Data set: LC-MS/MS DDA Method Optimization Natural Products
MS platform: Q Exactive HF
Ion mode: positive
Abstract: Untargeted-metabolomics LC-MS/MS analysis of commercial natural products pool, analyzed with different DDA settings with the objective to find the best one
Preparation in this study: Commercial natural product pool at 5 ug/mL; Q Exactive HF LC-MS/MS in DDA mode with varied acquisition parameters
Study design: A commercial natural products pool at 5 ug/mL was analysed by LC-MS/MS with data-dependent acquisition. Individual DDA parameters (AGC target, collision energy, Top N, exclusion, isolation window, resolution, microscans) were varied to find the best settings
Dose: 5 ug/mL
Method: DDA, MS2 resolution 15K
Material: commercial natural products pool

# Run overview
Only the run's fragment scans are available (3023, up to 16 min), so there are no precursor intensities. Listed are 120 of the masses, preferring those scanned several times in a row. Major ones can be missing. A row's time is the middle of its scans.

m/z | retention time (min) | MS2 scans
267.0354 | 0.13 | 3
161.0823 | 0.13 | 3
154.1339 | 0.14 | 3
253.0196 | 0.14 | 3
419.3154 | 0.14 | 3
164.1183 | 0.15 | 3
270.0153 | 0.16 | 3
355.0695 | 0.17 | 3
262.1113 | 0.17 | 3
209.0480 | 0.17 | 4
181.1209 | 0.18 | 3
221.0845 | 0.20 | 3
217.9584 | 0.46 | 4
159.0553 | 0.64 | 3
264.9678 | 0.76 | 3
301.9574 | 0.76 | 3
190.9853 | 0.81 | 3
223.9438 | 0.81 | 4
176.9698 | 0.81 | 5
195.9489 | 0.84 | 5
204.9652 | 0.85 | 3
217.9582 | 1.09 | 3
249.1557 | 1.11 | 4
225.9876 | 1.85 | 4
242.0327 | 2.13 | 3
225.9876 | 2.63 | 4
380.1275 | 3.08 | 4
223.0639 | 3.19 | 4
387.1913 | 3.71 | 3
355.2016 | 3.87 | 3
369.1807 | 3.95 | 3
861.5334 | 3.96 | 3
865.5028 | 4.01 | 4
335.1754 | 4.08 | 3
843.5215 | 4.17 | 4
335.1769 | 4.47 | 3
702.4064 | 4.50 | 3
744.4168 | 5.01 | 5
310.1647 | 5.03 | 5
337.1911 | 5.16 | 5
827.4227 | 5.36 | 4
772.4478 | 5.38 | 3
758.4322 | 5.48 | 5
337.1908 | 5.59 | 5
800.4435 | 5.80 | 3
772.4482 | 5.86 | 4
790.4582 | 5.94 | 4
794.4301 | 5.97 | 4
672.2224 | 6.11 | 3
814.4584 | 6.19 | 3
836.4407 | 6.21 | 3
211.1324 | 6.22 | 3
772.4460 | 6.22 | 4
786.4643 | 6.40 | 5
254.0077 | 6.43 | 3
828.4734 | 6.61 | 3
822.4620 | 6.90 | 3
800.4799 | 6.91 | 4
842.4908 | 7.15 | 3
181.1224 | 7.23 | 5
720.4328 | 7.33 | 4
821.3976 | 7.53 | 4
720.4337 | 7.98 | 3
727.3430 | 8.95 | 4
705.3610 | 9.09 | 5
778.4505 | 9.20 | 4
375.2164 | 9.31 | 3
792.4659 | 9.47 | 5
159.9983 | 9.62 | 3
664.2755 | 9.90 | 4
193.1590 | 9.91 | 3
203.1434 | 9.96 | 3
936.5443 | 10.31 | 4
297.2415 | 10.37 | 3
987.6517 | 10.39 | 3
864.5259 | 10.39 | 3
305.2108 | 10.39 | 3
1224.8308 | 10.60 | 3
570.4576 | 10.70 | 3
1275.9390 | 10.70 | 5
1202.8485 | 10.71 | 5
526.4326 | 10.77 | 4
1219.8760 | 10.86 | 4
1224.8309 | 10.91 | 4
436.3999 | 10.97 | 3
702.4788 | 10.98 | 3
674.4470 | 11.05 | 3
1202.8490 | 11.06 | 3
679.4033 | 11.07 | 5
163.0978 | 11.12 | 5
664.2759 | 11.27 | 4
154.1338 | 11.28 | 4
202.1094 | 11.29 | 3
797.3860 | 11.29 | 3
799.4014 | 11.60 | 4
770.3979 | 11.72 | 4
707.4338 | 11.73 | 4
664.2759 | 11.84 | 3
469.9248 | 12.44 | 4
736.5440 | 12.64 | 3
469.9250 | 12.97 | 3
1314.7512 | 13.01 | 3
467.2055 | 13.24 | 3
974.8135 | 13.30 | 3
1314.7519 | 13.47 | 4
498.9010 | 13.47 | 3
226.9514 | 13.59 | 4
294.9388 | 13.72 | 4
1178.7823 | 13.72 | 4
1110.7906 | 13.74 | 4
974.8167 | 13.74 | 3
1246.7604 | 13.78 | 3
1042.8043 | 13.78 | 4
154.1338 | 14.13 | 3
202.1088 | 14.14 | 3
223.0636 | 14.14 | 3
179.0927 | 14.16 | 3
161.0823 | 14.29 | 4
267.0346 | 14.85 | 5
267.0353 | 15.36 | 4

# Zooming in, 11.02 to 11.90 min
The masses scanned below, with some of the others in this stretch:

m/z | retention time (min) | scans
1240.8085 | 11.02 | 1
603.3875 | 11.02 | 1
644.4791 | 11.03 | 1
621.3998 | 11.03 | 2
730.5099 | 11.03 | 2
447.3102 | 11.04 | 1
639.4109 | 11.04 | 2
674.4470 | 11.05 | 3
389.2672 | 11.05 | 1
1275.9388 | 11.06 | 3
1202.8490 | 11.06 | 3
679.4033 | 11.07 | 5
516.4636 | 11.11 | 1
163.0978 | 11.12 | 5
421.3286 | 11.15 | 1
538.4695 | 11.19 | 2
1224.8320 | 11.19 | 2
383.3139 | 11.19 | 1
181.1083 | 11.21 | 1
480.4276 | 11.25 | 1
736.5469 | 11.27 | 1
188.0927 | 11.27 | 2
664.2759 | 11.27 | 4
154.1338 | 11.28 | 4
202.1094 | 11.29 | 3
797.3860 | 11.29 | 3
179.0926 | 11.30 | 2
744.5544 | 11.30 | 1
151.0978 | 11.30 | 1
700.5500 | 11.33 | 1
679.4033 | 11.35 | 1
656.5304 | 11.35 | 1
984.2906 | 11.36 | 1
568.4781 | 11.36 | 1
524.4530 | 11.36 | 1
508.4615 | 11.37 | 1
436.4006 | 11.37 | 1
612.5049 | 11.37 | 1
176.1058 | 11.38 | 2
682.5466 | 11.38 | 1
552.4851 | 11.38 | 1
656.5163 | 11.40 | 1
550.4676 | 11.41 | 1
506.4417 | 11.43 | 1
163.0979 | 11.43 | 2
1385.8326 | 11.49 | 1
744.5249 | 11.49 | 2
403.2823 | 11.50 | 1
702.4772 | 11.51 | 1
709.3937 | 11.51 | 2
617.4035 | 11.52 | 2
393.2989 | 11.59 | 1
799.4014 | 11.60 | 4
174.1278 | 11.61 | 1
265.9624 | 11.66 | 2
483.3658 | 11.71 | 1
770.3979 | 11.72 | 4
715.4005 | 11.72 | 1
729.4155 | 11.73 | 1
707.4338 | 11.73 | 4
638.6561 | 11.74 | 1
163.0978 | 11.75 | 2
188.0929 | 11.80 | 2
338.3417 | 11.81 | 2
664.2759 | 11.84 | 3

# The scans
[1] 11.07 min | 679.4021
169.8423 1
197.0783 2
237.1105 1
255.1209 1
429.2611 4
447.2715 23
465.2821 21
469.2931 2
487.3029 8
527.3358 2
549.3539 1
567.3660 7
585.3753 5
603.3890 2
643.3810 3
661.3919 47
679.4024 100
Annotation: [M+Na]+ of C35H60O11; a weak lead is Monensin B, COC(C(C)C(=O)O)C(C)C1OC2(CCC(C)(C3CCC(C)(C4OC(C5OC(O)(CO)C(C)CC5C)CC4C)O3)O2)CC(O)C1C or something close to it. Confidence 0.52. Class: Fatty Acyls.
Ranked candidates for C35H60O11 [M+Na]+: Monensin B, COC(C(C)C(=O)O)C(C)C1OC2(CCC(C)(C3CCC(C)(C4OC(C5OC(O)(CO)C(C)CC5C)CC4C)O3)O2)CC(O)C1C 43%; not listed 57%
Peak formulas, by exact mass: 429.2611 C24H38NaO5+; 447.2715 C24H40NaO6+; 465.2821 C24H42NaO7+; 469.2931 C27H42NaO5+; 487.3029 C27H44NaO6+; 585.3753 C33H54NaO7+ loss of C2H6O4; 661.3919 C35H58NaO10+ loss of H2O; 679.4024 C35H60NaO11+ (precursor)

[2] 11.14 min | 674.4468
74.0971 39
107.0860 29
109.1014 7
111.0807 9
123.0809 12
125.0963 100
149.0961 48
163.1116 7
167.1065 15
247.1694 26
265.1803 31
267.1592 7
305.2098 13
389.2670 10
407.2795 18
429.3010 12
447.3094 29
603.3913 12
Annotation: Comes out with scan 1, and together they fit one molecule, C35H60O11, as [M+Na]+ there and [M+NH4]+ here. So this ion is probably C35H64NO11+.
Peak formulas, by exact mass: 107.0860 C8H11+; 109.1014 C8H13+; 111.0807 C7H11O+; 123.0809 C8H11O+; 125.0963 C8H13O+; 149.0961 C10H13O+; 163.1116 C11H15O+; 167.1065 C10H15O2+; 247.1694 C16H23O2+; 265.1803 C16H25O3+; 267.1592 C15H23O4+; 407.2795 C24H39O5+; 603.3913 C35H55O8+

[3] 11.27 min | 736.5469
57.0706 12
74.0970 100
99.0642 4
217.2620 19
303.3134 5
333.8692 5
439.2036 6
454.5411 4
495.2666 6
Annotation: Fragments with one fitting formula: 74.0970 C4H12N+, 57.0706 C4H9+.

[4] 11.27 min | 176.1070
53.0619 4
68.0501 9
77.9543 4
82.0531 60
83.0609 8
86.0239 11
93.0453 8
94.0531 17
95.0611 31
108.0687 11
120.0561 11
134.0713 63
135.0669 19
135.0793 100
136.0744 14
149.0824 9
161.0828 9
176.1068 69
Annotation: Ion formula probably C11H14NO+. This spectrum alone may not be enough to confirm it.

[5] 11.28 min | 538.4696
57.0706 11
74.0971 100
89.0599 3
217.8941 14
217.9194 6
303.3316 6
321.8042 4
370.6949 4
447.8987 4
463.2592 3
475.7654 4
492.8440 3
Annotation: Ion formula probably C29H64NO7+. A better scan would help confirm this. Confidence 0.54.
Peak formulas, by exact mass: 57.0706 C4H9+

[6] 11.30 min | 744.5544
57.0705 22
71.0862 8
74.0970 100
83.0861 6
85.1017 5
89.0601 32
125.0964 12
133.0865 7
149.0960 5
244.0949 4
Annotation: Formula candidates: C41H79NO8P+ 0.89. Top candidate: [M+H]+ of C41H78NO8P. Assuming C41H79NO8P+: peaks explained: 149.0960 C10H13O+, 125.0964 C8H13O+, 85.1017 C6H13+, 83.0861 C6H11+, 74.0970 C4H12N+, 71.0862 C5H11+, 57.0705 C4H9+.

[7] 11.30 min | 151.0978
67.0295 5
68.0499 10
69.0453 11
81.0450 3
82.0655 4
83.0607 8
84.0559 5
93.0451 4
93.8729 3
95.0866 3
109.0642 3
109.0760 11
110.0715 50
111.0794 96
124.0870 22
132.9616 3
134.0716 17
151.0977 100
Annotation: Ion formula C7H11N4+; adduct and structure open. Confidence 0.99.
Peak formulas, by exact mass: 67.0295 C3H3N2+ loss of C4H8N2; 68.0499 C4H6N+ loss of C3H5N3; 69.0453 C3H5N2+ loss of C4H6N2; 82.0655 C5H8N+ loss of C2H3N3; 83.0607 C4H7N2+ loss of C3H4N2; 84.0559 C3H6N3+ loss of C4H5N; 93.0451 C5H5N2+ loss of C2H6N2; 109.0760 C6H9N2+ loss of CH2N2; 110.0715 C5H8N3+ loss of C2H3N; 124.0870 C6H10N3+ loss of HCN; 134.0716 C7H8N3+ loss of NH3; 151.0977 C7H11N4+ (precursor)

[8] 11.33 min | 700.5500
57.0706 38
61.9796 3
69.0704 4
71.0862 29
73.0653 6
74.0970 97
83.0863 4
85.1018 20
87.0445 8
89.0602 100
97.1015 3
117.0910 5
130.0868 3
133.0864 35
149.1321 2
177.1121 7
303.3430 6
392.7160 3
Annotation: Fragments with one fitting formula: 133.0864 C6H13O3+, 89.0602 C4H9O2+, 87.0445 C4H7O2+, 85.1018 C6H13+, 74.0970 C4H12N+, 73.0653 C4H9O+, 71.0862 C5H11+, 57.0706 C4H9+. Often a marker: 133.0864 (polyethylene glycol unit), 89.0602 (polyethylene glycol unit); isomers are possible.

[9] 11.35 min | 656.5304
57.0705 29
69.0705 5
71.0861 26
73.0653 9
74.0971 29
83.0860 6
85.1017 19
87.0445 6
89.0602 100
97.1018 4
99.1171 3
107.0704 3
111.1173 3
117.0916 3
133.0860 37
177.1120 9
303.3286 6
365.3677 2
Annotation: Ion formula C34H74NO10+; adduct and structure open. Confidence 1.00. Class: Organooxygen compounds.
Peak formulas, by exact mass: 57.0705 C4H9+; 69.0705 C5H9+; 71.0861 C5H11+; 73.0653 C4H9O+; 83.0860 C6H11+; 85.1017 C6H13+; 87.0445 C4H7O2+

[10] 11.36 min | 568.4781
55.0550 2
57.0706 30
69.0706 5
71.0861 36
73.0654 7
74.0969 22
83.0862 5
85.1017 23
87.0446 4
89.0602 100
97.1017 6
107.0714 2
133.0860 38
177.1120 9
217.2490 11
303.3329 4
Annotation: Ion formula C30H66NO8+; adduct and structure open. Confidence 1.00. Class: Organooxygen compounds.
Peak formulas, by exact mass: 57.0706 C4H9+; 69.0706 C5H9+; 71.0861 C5H11+; 73.0654 C4H9O+; 83.0862 C6H11+; 85.1017 C6H13+; 97.1017 C7H13+

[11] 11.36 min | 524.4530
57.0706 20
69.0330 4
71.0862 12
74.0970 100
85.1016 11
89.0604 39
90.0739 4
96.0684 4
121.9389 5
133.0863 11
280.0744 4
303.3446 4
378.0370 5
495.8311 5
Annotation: Ion formula C28H62NO7+; adduct and structure open. Confidence 0.97.
Peak formulas, by exact mass: 57.0706 C4H9+; 71.0862 C5H11+; 85.1016 C6H13+

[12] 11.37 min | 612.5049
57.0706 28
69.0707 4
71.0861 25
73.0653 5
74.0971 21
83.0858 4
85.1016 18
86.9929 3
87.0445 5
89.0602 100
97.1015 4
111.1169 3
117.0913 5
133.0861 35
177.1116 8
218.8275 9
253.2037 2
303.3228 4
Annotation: Ion formula C32H70NO9+; adduct and structure open. Confidence 0.99.
Peak formulas, by exact mass: 57.0706 C4H9+; 69.0707 C5H9+; 71.0861 C5H11+; 73.0653 C4H9O+; 85.1016 C6H13+; 87.0445 C4H7O2+; 97.1015 C7H13+; 117.0913 C6H13O2+

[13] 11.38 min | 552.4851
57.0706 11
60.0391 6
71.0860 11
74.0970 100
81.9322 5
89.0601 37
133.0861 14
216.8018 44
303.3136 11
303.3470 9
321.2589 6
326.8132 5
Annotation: Ion formula C30H66NO7+; adduct and structure open. Confidence 0.95.
Peak formulas, by exact mass: 57.0706 C4H9+; 71.0860 C5H11+

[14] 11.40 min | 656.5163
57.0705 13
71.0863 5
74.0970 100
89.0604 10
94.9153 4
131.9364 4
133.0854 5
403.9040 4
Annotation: Formula candidates: C41H71NO3P+ 0.14. Fragments with one fitting formula: 89.0604 C4H9O2+, 74.0970 C4H12N+, 57.0705 C4H9+.

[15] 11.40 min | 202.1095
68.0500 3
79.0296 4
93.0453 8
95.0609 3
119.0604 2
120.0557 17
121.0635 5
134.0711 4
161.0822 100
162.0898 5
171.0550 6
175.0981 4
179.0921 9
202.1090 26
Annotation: Ion formula C10H12N5+; adduct and structure open. Confidence 1.00.
Peak formulas, by exact mass: 93.0453 C5H5N2+; 120.0557 C6H6N3+ loss of C4H6N2; 134.0711 C7H8N3+ loss of C3H4N2; 161.0822 C8H9N4+ loss of C2H3N; 202.1090 C10H12N5+ (precursor)

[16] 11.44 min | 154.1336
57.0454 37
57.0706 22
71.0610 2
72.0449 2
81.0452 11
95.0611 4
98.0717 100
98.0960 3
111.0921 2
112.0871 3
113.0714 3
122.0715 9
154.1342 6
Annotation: Ion C8H16N3+, likely [M+H]+ of C8H15N3; structure open. Confidence 0.94.
Peak formulas, by exact mass: 57.0454 C2H5N2+ loss of C6H11N; 57.0706 C4H9+ loss of C4H7N3; 81.0452 C4H5N2+ loss of C4H11N; 95.0611 C5H7N2+ loss of C3H9N; 98.0717 C4H8N3+ loss of C4H8; 154.1342 C8H16N3+ (precursor)

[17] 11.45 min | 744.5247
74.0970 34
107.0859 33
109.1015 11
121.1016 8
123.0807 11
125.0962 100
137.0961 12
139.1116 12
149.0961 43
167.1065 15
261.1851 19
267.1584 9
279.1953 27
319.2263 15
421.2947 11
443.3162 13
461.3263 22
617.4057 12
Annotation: Ion formula C40H74NO11+; adduct and structure open. Confidence 0.99.
Peak formulas, by exact mass: 107.0859 C8H11+; 109.1015 C8H13+; 121.1016 C9H13+; 123.0807 C8H11O+; 125.0962 C8H13O+; 137.0961 C9H13O+; 139.1116 C9H15O+; 149.0961 C10H13O+; 167.1065 C10H15O2+; 261.1851 C17H25O2+; 267.1584 C15H23O4+; 279.1953 C17H27O3+; 319.2263 C20H31O3+; 421.2947 C25H41O5+

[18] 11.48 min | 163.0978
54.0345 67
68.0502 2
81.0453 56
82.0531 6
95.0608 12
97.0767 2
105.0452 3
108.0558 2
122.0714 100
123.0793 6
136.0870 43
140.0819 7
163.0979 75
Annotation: Ion formula C8H11N4+; adduct and structure open. Confidence 1.00.
Peak formulas, by exact mass: 54.0345 C3H4N+; 81.0453 C4H5N2+ loss of C4H6N2; 95.0608 C5H7N2+ loss of C3H4N2; 122.0714 C6H8N3+ loss of C2H3N; 136.0870 C7H10N3+ loss of HCN; 163.0979 C8H11N4+ (precursor)

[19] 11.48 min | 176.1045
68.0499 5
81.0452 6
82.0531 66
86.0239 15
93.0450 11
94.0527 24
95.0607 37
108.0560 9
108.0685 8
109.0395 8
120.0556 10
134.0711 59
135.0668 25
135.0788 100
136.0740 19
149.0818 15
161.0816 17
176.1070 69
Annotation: Fragments with one fitting formula: 135.0668 C6H7N4+, 134.0711 C7H8N3+, 120.0556 C6H6N3+, 108.0560 C5H6N3+, 86.0239 C3H4NO2+, 68.0499 C4H6N+.

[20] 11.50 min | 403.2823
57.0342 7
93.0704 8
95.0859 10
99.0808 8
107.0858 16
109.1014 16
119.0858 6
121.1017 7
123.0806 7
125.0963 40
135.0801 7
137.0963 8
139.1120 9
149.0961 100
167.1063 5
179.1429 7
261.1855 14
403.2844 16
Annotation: Ion formula C25H39O4+; adduct and structure open. Confidence 0.94.
Peak formulas, by exact mass: 57.0342 C3H5O+; 93.0704 C7H9+; 95.0859 C7H11+; 99.0808 C6H11O+; 107.0858 C8H11+; 109.1014 C8H13+; 119.0858 C9H11+; 121.1017 C9H13+; 123.0806 C8H11O+; 125.0963 C8H13O+; 135.0801 C9H11O+; 137.0963 C9H13O+; 139.1120 C9H15O+; 149.0961 C10H13O+; 167.1063 C10H15O2+; 179.1429 C12H19O+; 261.1855 C17H25O2+; 403.2844 C25H39O4+ (precursor)

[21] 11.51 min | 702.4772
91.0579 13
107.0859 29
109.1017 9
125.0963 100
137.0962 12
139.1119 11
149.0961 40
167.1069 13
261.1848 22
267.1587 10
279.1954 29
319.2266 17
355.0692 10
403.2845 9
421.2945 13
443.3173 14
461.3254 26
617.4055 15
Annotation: Ion C37H68NO11+, likely [M+NH4]+ of C37H64O11; structure open. Confidence 0.99.
Ranked candidates for C37H64O11 [M+NH4]+: CCC1(C2OC(C3OC(O)(CO)C(C)CC3C)CC2C)CCC(C2(C)CCC3(CC(O)C(C)C(C(C)C(OC)C(C)C(=O)OC)O3)O2)O1 12%; CCC1(C2OC(C3OC(CO)(OC)C(C)CC3C)CC2C)CCC(C2(C)CCC3(CC(O)C(C)C(C(C)C(OC)C(C)C(=O)O)O3)O2)O1 4%; CCC1(C2CCC(CC)(C3OC(C4OC(O)(CO)C(C)CC4C)CC3C)O2)CCC2(CC(O)C(C)C(C(C)C(OC)C(C)C(=O)O)O2)O1 3%; not listed 81%
Peak formulas, by exact mass: 107.0859 C8H11+; 109.1017 C8H13+; 125.0963 C8H13O+; 137.0962 C9H13O+; 139.1119 C9H15O+; 149.0961 C10H13O+; 167.1069 C10H15O2+; 261.1848 C17H25O2+; 267.1587 C15H23O4+; 279.1954 C17H27O3+; 319.2266 C20H31O3+; 421.2945 C25H41O5+; 617.4055 C36H57O8+

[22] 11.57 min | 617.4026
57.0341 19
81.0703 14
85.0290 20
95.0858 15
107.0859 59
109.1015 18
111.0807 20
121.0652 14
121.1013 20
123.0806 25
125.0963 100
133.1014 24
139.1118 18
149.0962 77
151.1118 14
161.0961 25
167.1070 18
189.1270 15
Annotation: Ion formula probably C36H57O8+. Confidence 0.58.
Peak formulas, by exact mass: 57.0341 C3H5O+; 81.0703 C6H9+; 85.0290 C4H5O2+; 95.0858 C7H11+; 107.0859 C8H11+; 109.1015 C8H13+; 111.0807 C7H11O+; 121.0652 C8H9O+; 121.1013 C9H13+; 123.0806 C8H11O+; 125.0963 C8H13O+; 133.1014 C10H13+; 139.1118 C9H15O+; 149.0962 C10H13O+; 151.1118 C10H15O+; 161.0961 C11H13O+; 167.1070 C10H15O2+; 189.1270 C13H17O+

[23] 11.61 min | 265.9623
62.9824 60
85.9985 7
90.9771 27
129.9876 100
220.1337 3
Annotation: Reads as inorganic or metal-containing ion. Confidence 0.80.

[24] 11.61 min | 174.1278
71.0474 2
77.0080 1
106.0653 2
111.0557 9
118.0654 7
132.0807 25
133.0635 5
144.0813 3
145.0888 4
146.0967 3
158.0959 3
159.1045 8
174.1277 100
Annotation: [M+H]+ of C12H15N, probably 2,2,4-Trimethyl-1,2-dihydroquinoline, CC1=CC(C)(C)Nc2ccccc21. Confidence 0.84.
Ranked candidates for C12H15N [M+H]+: 2,2,4-Trimethyl-1,2-dihydroquinoline, CC1=CC(C)(C)Nc2ccccc21 84%; not listed 16%
Peak formulas, by exact mass: 106.0653 C7H8N+ loss of C5H8; 118.0654 C8H8N+ loss of C4H8; 132.0807 C9H10N+ loss of C3H6; 144.0813 C10H10N+ loss of C2H6; 145.0888 C10H11N+•; 146.0967 C10H12N+ loss of C2H4; 158.0959 C11H12N+ loss of CH4; 159.1045 C11H13N+•; 174.1277 C12H16N+ (precursor)

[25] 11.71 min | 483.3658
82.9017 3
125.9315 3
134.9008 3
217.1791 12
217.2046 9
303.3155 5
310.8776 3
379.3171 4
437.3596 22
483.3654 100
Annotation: Ion formula probably C26H52NaO6+. A better scan would help confirm this.

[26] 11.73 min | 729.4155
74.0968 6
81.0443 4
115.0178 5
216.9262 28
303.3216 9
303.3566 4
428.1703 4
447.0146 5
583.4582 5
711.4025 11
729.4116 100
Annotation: Fragments with one fitting formula: 81.0443 C4H5N2+, 74.0968 C4H12N+.

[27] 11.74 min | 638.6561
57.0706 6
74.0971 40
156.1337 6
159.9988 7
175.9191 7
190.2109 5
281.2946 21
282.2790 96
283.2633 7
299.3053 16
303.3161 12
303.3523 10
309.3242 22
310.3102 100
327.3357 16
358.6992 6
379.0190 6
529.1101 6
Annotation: Formula candidates: C40H84N3O2+ 0.40. Fragments with one fitting formula: 74.0971 C4H12N+, 57.0706 C4H9+.

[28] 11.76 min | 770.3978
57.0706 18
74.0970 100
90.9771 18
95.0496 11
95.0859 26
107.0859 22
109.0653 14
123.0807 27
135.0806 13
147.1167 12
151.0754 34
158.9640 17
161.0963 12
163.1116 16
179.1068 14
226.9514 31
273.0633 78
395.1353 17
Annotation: Fragments with one fitting formula: 147.1167 C11H15+, 135.0806 C9H11O+, 123.0807 C8H11O+, 109.0653 C7H9O+, 107.0859 C8H11+, 95.0859 C7H11+, 95.0496 C6H7O+, 74.0970 C4H12N+.

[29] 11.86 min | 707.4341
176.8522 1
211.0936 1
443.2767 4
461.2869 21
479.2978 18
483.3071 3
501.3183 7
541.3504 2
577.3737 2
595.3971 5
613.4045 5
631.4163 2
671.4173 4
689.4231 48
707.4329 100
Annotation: Ion C37H64NaO11+, likely [M+Na]+ of C37H64O11; structure open. Confidence 1.00.
Ranked candidates for C37H64O11 [M+Na]+: CCC(C(=O)O)C(OC)C(C)C1OC2(CCC(C)(C3CCC(CC)(C4OC(C5OC(O)(CO)C(C)CC5C)CC4C)O3)O2)CC(O)C1C 24%; CCC1(C2OC(C3OC(O)(CO)C(C)CC3C)CC2C)CCC(C2(C)CCC3(CC(O)C(C)C(C(C)C(CCCC(=O)O)OC)O3)O2)O1 6%; CCC1(C2OC(C3OC(O)(CO)C(C)CC3C)CC2C)CCC(C2(C)CCC3(CC(O)C(C)C(C(C)C(OC)C(C)C(=O)OC)O3)O2)O1 6%; CCC1(C2CCC(CC)(C3OC(C4OC(O)(CO)C(C)CC4C)CC3C)O2)CCC2(CC(O)C(C)C(C(C)C(OC)C(C)C(=O)O)O2)O1 5%; Kijimicin, CCC(O)C1(C)CC(C)C(O)(C2CC(C)C(C3(C)CCC(C4CCC5(O4)OC(C(C)C(OC)C(C)C(=O)O)C(C)C(OC)C5C)O3)O2)O1 4%; not listed 55%
Peak formulas, by exact mass: 443.2767 C25H40NaO5+; 461.2869 C25H42NaO6+; 479.2978 C25H44NaO7+; 483.3071 C28H44NaO5+; 501.3183 C28H46NaO6+; 689.4231 C37H62NaO10+ loss of H2O; 707.4329 C37H64NaO11+ (precursor)

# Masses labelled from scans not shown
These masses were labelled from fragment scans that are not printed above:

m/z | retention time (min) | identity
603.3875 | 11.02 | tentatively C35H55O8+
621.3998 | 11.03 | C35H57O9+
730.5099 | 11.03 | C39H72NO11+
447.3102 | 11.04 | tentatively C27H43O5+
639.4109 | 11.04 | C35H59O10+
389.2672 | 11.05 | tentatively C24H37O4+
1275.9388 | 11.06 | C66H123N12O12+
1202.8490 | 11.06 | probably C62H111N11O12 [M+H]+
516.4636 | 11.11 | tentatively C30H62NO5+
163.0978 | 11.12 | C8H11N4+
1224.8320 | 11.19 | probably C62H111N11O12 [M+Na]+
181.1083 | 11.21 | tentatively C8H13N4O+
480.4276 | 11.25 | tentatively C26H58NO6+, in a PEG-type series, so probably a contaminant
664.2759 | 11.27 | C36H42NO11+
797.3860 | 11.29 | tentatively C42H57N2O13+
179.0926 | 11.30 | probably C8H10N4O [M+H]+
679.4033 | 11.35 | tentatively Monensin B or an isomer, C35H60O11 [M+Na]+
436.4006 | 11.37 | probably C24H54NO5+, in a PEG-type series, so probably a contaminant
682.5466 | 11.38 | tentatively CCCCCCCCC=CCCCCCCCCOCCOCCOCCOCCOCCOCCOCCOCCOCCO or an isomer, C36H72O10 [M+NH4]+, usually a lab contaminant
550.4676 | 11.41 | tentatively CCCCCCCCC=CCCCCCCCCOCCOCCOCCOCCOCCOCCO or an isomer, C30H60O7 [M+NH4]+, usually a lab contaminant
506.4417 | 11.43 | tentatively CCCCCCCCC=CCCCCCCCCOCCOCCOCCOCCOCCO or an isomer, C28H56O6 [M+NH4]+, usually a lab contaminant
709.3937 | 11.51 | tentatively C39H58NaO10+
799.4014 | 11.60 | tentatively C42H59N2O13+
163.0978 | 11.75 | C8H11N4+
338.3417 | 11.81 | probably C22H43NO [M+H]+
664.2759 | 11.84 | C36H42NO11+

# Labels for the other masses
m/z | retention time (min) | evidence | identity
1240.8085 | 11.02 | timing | probably [M+K]+ of the molecule that gives 1202.8490 (C62H111N11O12)
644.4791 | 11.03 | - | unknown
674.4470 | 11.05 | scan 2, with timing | probably [M+NH4]+ of the molecule that gives 679.4033 (tentatively Monensin B or an isomer)
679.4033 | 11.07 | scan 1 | tentatively Monensin B or an isomer, C35H60O11 [M+Na]+
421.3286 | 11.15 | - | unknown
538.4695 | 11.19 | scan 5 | tentatively C29H64NO7+
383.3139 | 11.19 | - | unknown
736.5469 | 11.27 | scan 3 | unknown
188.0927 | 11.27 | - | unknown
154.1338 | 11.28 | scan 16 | probably C8H15N3 [M+H]+
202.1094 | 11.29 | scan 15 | C10H12N5+
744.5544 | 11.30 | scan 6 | unknown
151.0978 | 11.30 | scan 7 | C7H11N4+
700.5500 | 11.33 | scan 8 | unknown
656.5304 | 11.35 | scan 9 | C34H74NO10+, in a PEG-type series, so probably a contaminant
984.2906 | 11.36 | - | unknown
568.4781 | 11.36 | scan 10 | C30H66NO8+, in a PEG-type series, so probably a contaminant
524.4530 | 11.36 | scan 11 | C28H62NO7+, in a PEG-type series, so probably a contaminant
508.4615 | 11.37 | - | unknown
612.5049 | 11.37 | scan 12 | C32H70NO9+, in a PEG-type series, so probably a contaminant
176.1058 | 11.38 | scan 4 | tentatively C11H14NO+
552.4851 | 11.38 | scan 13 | C30H66NO7+
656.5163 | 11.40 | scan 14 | unknown
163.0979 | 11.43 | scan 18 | C8H11N4+
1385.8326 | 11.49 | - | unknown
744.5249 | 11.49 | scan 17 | C40H74NO11+
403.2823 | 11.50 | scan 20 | C25H39O4+
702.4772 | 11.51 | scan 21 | probably C37H64O11 [M+NH4]+
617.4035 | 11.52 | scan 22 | tentatively C36H57O8+
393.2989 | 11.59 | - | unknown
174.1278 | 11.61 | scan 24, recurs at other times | likely 2,2,4-Trimethyl-1,2-dihydroquinoline, C12H15N [M+H]+, usually a lab contaminant (perhaps background, or a peak's tail)
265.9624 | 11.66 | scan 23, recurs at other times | probably an inorganic or metal-containing ion (perhaps background, or a peak's tail)
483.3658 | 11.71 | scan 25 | tentatively C26H52NaO6+
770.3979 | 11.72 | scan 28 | unknown
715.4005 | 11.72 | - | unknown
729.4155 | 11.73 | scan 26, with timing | probably [M+2Na-H]+ of the molecule that gives 707.4338 (C37H64O11)
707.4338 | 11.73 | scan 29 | probably C37H64O11 [M+Na]+
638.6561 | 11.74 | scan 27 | unknown
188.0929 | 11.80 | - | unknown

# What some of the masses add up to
- At 11.06 min, 2 masses probably come from one molecule, C62H111N11O12: 1202.8490 [M+H]+ and 1240.8085 [M+K]+.
- At 11.07 min, 2 masses probably come from one molecule, tentatively Monensin B or an isomer (C35H60O11): 679.4033 [M+Na]+ and 674.4470 [M+NH4]+.
- At 11.73 min, 2 masses probably come from one molecule, C37H64O11: 707.4338 [M+Na]+ and 729.4155 [M+2Na-H]+.